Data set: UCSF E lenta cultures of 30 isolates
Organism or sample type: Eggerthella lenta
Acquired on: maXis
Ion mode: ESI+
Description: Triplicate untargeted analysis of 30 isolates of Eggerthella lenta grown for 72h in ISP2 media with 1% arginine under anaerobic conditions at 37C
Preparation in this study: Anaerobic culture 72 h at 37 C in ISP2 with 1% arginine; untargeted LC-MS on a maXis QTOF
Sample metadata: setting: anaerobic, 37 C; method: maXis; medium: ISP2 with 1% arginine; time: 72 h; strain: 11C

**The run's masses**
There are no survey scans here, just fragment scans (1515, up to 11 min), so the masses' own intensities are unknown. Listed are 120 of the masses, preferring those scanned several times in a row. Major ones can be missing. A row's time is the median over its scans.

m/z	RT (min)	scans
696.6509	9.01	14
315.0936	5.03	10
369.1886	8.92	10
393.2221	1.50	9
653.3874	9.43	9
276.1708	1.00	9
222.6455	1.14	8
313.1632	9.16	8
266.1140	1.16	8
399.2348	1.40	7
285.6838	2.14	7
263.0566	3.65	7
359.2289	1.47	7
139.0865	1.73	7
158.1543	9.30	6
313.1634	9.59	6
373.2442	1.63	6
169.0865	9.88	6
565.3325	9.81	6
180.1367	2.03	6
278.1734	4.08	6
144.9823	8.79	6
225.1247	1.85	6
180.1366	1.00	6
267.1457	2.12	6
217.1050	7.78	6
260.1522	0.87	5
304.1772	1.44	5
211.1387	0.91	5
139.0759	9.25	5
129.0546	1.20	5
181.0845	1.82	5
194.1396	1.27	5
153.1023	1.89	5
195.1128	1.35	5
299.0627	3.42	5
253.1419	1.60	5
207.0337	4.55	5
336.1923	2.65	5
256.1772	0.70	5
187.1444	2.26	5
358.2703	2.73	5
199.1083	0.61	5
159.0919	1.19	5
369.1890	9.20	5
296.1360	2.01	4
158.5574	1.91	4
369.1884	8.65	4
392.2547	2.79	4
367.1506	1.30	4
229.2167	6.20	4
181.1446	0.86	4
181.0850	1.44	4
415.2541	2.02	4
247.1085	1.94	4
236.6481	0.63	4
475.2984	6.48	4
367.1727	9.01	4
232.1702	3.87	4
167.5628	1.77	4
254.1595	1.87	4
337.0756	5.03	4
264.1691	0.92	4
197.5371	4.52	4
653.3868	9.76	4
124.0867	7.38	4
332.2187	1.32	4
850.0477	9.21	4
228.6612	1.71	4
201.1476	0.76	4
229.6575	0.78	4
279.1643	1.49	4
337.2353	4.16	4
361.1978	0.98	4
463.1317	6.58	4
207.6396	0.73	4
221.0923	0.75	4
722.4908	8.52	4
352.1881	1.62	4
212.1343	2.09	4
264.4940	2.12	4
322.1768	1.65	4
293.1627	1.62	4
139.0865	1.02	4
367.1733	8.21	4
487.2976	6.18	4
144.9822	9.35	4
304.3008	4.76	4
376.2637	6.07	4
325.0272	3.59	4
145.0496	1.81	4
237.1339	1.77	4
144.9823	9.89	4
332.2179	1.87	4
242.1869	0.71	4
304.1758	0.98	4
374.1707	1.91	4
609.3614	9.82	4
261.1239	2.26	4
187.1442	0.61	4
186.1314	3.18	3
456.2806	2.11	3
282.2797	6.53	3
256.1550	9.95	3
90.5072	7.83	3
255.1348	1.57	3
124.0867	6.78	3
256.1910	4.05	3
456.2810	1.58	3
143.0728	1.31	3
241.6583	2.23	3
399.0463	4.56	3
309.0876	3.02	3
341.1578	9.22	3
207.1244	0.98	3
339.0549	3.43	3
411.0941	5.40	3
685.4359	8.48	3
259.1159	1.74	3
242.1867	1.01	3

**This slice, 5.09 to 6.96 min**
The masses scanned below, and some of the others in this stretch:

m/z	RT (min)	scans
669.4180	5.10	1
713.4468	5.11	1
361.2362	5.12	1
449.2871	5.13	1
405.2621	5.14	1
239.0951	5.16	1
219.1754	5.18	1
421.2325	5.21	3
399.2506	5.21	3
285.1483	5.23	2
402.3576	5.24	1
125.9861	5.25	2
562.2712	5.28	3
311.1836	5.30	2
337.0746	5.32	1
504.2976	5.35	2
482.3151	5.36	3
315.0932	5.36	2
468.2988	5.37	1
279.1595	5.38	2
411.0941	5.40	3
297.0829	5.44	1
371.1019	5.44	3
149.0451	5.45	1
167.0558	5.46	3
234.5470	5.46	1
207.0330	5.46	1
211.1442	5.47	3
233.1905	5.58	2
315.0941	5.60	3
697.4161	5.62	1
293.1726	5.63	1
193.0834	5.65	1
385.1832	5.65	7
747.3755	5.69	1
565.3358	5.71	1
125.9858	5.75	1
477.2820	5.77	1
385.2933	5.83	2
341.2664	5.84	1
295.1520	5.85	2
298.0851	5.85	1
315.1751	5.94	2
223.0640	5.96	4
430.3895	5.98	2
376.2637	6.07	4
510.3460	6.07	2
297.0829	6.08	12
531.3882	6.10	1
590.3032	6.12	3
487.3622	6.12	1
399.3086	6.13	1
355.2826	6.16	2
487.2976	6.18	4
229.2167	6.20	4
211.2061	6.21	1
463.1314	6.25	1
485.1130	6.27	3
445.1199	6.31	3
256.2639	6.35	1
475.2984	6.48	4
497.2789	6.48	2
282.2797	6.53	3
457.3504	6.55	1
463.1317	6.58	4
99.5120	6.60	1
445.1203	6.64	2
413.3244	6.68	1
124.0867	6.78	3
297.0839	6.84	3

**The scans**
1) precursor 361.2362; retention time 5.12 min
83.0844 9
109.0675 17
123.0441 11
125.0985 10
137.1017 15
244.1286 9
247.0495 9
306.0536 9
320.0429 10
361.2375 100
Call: Best ion formula, uncertain: C22H33O4+. This spectrum alone may not be enough to confirm it.

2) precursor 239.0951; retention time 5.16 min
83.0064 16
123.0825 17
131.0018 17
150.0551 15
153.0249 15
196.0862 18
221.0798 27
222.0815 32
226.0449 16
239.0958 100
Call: Likely siloxane background ion. A better scan would help confirm this. Estimated probability 0.93.

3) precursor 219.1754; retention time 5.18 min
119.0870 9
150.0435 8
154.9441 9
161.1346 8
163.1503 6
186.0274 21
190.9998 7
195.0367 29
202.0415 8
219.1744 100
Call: No formula scored well. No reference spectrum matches.

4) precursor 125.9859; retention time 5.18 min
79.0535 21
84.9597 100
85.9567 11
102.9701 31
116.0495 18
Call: Reads as calcium adduct ion (CaC3H4NO2+). A better scan would help confirm this. Estimated probability 0.83.

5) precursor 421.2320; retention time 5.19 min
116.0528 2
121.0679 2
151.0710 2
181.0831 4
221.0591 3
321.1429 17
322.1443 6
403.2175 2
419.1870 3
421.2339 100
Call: Tentatively Tri(butoxyethyl)phosphate, CCCCOCCOP(=O)(OCCOCCCC)OCCOCCCC (C18H39O7P, [M+Na]+).

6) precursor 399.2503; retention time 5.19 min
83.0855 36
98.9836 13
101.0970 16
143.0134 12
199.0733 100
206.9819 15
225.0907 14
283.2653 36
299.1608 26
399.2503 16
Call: Comes out with scan 5, and together they fit one molecule, C18H39O7P, as [M+Na]+ there and [M+H]+ here. Tentatively Tri(butoxyethyl)phosphate, CCCCOCCOP(=O)(OCCOCCCC)OCCOCCCC (C18H39O7P, [M+H]+). Estimated probability 0.58. Class: Organic phosphoric acids and derivatives.
Chance of each structure for C18H39O7P [M+H]+:
Tri(butoxyethyl)phosphate, CCCCOCCOP(=O)(OCCOCCCC)OCCOCCCC (58%)
tris[1-(2-methylpropoxy)ethyl] phosphate, CC(C)COC(C)OP(=O)(OC(C)OCC(C)C)OC(C)OCC(C)C (9%)
tris[2-(2-methylpropoxy)ethyl] phosphate, CC(C)COCCOP(=O)(OCCOCC(C)C)OCCOCC(C)C (5%)
other (28%)
Peak assignments:
83.0855 C6H11+
98.9836 H4O4P+
101.0970 C6H13O+
199.0733 C6H16O5P+
299.1608 C12H28O6P+
399.2503 C18H40O7P+ precursor

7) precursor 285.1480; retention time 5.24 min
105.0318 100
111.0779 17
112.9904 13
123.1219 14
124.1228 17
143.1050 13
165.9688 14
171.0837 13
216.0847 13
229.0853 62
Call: The ion is C18H21O3+. A better scan would help confirm this. Much of the strong signal is not assigned to this ion.

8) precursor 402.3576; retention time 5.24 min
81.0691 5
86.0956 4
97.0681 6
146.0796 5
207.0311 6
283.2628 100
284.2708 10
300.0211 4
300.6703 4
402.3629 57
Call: Tentative formulas, best first: C23H48NO4+ 0.47. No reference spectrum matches.

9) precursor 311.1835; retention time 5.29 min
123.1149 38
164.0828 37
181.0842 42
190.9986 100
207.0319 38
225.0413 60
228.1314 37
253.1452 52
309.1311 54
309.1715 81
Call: No formula scored well. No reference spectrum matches.

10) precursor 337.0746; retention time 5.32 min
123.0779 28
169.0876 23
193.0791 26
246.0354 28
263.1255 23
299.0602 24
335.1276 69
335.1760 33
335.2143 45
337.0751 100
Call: No formula scored well. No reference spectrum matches.

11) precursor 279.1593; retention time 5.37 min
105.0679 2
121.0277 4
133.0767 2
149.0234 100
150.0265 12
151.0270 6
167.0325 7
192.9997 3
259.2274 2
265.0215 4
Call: Likely formula C16H22O4 ([M+H]+, ion C16H23O4+). Estimated probability 0.85. Class: Benzene and substituted derivatives.
Chance of each structure for C16H22O4 [M+H]+:
di-sec-butyl phthalate, CCC(C)OC(=O)c1ccccc1C(=O)OC(C)CC (5%)
Diisobutyl phthalate, CC(C)COC(=O)c1ccccc1C(=O)OCC(C)C (5%)
other (90%)
Peak assignments:
121.0277 C7H5O2+
149.0234 C8H5O3+

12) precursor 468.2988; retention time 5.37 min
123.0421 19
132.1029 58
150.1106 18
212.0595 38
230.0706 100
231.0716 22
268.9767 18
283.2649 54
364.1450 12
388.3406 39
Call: Losses from the precursor: SO3 to 388.3406. Low-mass fragments fit 132.1029 C6H14NO2+. No formula scored well. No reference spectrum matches.

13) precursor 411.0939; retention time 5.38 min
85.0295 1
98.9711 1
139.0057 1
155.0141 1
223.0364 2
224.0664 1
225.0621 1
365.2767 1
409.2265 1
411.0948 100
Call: Best ion formula, uncertain: C20H15F3N2NaO3+. This ion alone may not settle the call. Estimated probability 0.80.
Peak assignments:
85.0295 C4H5O2+
155.0141 C7H4FO3+
224.0664 C10H10F3NNa+
225.0621 C9H9F3N2Na+
411.0948 C20H15F3N2NaO3+ precursor

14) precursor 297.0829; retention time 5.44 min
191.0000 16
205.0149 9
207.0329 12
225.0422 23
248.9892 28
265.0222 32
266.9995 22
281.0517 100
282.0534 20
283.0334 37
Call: Likely siloxane background ion. A better scan would help confirm this. Estimated probability 0.93.

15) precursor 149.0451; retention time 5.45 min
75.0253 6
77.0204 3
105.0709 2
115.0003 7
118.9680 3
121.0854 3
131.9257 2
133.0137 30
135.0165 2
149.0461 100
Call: The ion is C5H9O5+. A better scan would help confirm this. Estimated probability 0.94.
Peak assignments:
133.0137 C4H5O5+
149.0461 C5H9O5+ precursor

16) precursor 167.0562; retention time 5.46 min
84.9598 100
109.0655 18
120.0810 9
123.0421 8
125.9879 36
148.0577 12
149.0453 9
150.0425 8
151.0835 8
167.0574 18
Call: Likely siloxane background ion. A better scan would help confirm this. Estimated probability 0.93.

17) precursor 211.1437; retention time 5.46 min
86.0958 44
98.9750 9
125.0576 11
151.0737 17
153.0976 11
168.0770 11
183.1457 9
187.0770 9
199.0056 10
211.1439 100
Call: Best ion formula, uncertain: C11H19N2O2+. A better scan would help confirm this.

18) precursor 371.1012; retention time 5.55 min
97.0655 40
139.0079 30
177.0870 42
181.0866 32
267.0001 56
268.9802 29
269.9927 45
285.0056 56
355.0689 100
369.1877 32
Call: Best ion formula, uncertain: C20H14F3N2O2+. This ion alone may not settle the call.

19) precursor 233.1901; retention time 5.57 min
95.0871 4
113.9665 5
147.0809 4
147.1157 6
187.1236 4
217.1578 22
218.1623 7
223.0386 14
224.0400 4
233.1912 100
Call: Best ion formula, uncertain: C16H25O+. This spectrum alone may not be enough to confirm it.

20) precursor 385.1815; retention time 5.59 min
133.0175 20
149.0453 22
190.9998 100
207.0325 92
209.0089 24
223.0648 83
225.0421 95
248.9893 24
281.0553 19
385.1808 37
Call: Likely siloxane background ion. Estimated probability 0.95.

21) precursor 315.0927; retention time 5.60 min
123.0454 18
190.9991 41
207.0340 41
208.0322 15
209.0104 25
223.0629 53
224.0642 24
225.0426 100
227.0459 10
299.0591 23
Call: Likely siloxane background ion. A better scan would help confirm this. Estimated probability 0.93.

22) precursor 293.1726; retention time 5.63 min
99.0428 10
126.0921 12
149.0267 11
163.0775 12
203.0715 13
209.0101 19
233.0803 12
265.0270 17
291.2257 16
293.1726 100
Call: Best ion formula, uncertain: C15H26NaO4+. A better scan would help confirm this. Much of the strong signal is not assigned to this ion.

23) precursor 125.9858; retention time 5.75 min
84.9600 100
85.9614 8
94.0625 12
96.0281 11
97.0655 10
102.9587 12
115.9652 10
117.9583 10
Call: Likely inorganic or metal-containing ion. A better scan would help confirm this. Estimated probability 0.73.

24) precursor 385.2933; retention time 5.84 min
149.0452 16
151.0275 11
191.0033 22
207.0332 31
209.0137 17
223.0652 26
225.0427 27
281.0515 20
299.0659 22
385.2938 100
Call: Likely siloxane background ion. A better scan would help confirm this. Estimated probability 0.93.

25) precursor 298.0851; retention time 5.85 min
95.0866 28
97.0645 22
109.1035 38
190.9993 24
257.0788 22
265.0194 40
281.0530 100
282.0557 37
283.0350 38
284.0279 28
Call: Low-mass fragments fit 95.0866 C7H11+. No formula scored well. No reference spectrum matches.

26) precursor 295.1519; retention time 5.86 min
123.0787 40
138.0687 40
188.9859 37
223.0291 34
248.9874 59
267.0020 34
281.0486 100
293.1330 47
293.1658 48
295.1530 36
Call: No formula scored well. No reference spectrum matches.

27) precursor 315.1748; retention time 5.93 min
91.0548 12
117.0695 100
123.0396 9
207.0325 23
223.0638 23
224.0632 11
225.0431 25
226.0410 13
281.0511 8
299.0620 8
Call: Low-mass fragments fit 117.0695 C9H9+, 91.0548 C7H7+. No formula scored well. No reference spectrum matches.

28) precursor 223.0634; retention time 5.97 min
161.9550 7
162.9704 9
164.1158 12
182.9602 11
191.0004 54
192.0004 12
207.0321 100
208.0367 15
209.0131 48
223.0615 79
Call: No formula scored well. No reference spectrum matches.

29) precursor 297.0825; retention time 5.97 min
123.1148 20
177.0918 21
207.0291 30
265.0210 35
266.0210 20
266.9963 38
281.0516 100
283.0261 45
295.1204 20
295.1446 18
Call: Likely siloxane background ion. Estimated probability 0.57.

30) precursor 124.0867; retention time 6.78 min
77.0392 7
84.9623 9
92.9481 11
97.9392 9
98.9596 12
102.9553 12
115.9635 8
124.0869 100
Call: Best ion formula, uncertain: C6H10N3+. A better scan would help confirm this.

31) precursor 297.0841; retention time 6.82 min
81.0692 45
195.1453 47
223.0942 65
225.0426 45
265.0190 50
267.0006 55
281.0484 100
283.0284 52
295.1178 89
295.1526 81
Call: Likely siloxane background ion. Estimated probability 0.55.

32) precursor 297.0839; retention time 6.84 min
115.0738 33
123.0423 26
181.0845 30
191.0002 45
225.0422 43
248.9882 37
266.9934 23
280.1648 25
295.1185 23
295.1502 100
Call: Best ion formula, uncertain: C12H13F3N2NaO2+. A better scan would help confirm this. Much of the strong signal is not assigned to this ion.

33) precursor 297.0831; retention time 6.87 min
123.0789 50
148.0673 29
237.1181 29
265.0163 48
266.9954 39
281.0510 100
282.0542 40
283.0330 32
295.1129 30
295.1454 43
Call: Tentatively Fluzinamide, CNC(=O)N1CC(Oc2cccc(C(F)(F)F)c2)C1 (C12H13F3N2O2, [M+Na]+). Much of the strong signal is not assigned to this ion.

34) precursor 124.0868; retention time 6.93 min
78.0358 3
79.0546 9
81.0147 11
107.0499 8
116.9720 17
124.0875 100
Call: Best ion formula, uncertain: C6H10N3+.

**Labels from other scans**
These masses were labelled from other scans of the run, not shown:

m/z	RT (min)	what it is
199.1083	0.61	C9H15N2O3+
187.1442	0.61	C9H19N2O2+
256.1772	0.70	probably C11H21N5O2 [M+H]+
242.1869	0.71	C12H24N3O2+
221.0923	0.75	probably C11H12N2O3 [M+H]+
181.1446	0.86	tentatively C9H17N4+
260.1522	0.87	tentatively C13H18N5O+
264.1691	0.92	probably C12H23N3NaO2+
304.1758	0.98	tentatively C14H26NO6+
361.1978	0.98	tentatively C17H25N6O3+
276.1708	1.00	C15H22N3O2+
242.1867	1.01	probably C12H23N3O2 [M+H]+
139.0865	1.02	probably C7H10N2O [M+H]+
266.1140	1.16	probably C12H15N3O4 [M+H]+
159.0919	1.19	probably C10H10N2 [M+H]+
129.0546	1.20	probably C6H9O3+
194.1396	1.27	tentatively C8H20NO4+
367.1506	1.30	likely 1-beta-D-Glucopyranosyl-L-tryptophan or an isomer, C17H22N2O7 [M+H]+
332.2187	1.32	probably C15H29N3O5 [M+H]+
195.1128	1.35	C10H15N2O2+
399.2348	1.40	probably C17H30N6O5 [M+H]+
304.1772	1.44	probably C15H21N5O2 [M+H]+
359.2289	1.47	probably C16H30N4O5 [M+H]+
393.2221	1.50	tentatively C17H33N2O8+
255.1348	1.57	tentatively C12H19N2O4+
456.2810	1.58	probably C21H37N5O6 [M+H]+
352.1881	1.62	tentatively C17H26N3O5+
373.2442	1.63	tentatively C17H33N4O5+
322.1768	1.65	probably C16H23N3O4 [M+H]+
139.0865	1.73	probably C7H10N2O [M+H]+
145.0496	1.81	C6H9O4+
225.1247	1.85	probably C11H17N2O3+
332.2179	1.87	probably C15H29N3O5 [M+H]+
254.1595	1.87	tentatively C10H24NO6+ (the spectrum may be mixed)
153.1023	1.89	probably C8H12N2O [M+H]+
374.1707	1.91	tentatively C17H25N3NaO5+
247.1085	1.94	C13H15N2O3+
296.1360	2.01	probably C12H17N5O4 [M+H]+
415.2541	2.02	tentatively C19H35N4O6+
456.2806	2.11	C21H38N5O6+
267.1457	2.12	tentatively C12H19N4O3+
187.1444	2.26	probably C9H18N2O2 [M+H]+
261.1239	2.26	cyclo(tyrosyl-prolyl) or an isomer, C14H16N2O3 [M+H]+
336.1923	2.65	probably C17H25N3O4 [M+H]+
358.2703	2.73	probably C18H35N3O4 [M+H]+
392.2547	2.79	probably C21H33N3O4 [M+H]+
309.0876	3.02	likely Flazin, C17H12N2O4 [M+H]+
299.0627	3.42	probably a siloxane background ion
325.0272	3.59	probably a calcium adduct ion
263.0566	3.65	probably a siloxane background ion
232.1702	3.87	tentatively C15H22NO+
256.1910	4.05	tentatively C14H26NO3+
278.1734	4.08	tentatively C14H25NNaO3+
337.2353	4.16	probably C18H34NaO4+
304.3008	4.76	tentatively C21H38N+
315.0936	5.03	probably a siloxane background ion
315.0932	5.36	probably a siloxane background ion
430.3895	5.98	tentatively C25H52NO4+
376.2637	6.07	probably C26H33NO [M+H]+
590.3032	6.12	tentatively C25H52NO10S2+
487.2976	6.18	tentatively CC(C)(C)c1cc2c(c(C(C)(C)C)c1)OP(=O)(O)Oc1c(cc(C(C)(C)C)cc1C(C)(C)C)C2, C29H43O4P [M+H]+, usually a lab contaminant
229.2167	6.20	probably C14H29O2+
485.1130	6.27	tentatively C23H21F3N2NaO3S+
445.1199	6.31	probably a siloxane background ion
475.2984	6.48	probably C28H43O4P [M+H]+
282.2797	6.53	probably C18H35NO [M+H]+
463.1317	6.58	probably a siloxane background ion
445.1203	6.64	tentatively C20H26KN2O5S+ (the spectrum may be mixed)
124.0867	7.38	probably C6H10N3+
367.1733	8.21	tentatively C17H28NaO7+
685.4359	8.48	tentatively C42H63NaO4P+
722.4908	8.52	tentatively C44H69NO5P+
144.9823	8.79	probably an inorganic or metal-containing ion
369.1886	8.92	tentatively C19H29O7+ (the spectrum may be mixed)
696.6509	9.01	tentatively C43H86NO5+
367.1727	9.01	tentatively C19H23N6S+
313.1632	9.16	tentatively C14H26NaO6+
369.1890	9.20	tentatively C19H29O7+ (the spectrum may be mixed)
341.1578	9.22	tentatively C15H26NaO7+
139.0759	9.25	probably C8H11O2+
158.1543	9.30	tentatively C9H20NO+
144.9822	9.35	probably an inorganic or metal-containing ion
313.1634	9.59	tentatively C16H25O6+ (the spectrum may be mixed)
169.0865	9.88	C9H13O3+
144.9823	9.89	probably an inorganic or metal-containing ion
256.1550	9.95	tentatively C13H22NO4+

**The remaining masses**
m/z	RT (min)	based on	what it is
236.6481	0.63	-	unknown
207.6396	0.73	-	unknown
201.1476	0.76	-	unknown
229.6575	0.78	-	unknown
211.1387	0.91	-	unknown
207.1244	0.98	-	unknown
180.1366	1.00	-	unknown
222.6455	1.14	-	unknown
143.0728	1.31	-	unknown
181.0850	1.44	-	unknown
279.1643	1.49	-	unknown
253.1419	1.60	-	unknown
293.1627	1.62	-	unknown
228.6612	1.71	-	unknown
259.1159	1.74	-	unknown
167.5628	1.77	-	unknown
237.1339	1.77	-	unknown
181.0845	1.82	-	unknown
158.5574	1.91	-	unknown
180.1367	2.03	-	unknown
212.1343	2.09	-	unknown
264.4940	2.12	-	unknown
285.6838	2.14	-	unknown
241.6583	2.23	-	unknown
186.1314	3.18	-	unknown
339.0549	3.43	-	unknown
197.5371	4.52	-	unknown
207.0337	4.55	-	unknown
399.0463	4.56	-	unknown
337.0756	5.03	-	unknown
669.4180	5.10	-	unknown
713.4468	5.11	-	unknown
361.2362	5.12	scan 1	tentatively C22H33O4+
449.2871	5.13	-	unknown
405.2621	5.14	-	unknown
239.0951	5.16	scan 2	probably a siloxane background ion
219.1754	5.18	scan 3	unknown
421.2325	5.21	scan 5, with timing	probably [M+Na]+ of the molecule that gives 399.2506 (tentatively Tri(butoxyethyl)phosphate), usually a lab contaminant
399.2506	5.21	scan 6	tentatively Tri(butoxyethyl)phosphate, C18H39O7P [M+H]+, usually a lab contaminant
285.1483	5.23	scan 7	probably C18H21O3+ (the spectrum may be mixed)
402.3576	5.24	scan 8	unknown
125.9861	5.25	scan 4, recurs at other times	probably a calcium adduct ion (perhaps background, or a peak's tail)
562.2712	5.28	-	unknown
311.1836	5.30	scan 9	unknown
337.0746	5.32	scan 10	unknown
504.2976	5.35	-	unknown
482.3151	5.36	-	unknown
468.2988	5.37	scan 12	unknown
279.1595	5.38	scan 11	probably C16H22O4 [M+H]+
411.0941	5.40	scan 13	tentatively C20H15F3N2NaO3+
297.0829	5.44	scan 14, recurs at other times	probably a siloxane background ion (perhaps background, or a peak's tail)
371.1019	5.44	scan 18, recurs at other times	tentatively C20H14F3N2O2+ (perhaps background, or a peak's tail)
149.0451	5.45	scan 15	probably C5H9O5+
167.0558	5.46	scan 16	probably a siloxane background ion
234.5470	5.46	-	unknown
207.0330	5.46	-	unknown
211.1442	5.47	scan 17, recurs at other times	tentatively C11H19N2O2+ (perhaps background, or a peak's tail)
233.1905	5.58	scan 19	tentatively C16H25O+
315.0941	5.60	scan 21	probably a siloxane background ion
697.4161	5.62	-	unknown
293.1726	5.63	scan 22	tentatively C15H26NaO4+ (the spectrum may be mixed)
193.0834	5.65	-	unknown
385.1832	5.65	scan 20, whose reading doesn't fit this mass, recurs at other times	unknown (perhaps background, or a peak's tail)
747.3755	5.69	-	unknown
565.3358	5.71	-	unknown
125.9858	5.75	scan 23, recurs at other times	probably an inorganic or metal-containing ion (perhaps background, or a peak's tail)
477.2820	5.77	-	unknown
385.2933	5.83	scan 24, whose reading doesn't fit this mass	unknown
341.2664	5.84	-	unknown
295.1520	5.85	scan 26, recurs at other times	unknown (perhaps background, or a peak's tail)
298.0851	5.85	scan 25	unknown
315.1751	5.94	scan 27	unknown
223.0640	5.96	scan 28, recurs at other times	unknown (perhaps background, or a peak's tail)
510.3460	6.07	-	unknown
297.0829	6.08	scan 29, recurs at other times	probably a siloxane background ion (perhaps background, or a peak's tail)
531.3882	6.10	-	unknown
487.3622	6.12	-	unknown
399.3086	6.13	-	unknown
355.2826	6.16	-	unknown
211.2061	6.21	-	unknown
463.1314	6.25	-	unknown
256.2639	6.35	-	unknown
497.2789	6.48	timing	probably [M+Na]+ of the molecule that gives 475.2984 (C28H43O4P)
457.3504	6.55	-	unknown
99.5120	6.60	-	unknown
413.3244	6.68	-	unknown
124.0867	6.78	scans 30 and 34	tentatively C6H10N3+
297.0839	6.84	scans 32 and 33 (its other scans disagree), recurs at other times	tentatively Fluzinamide, C12H13F3N2O2 [M+Na]+ (the spectrum may be mixed) (perhaps background, or a peak's tail)
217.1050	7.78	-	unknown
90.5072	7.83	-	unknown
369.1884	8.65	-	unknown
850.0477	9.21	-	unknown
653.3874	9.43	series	probably a PEG-type polymer or detergent, in a series 44.026 Da apart in neutral mass
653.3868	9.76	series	probably a PEG-type polymer or detergent, in a series 44.026 Da apart in neutral mass
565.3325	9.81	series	probably a PEG-type polymer or detergent, in a series 44.026 Da apart in neutral mass
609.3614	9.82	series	probably a PEG-type polymer or detergent, in a series 44.026 Da apart in neutral mass

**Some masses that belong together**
- At 5.21 min, 2 masses probably come from one molecule, tentatively Tri(butoxyethyl)phosphate (C18H39O7P), usually a lab contaminant: 399.2506 [M+H]+ and 421.2325 [M+Na]+.
- At 6.48 min, 2 masses probably come from one molecule, C28H43O4P: 475.2984 [M+H]+ and 497.2789 [M+Na]+.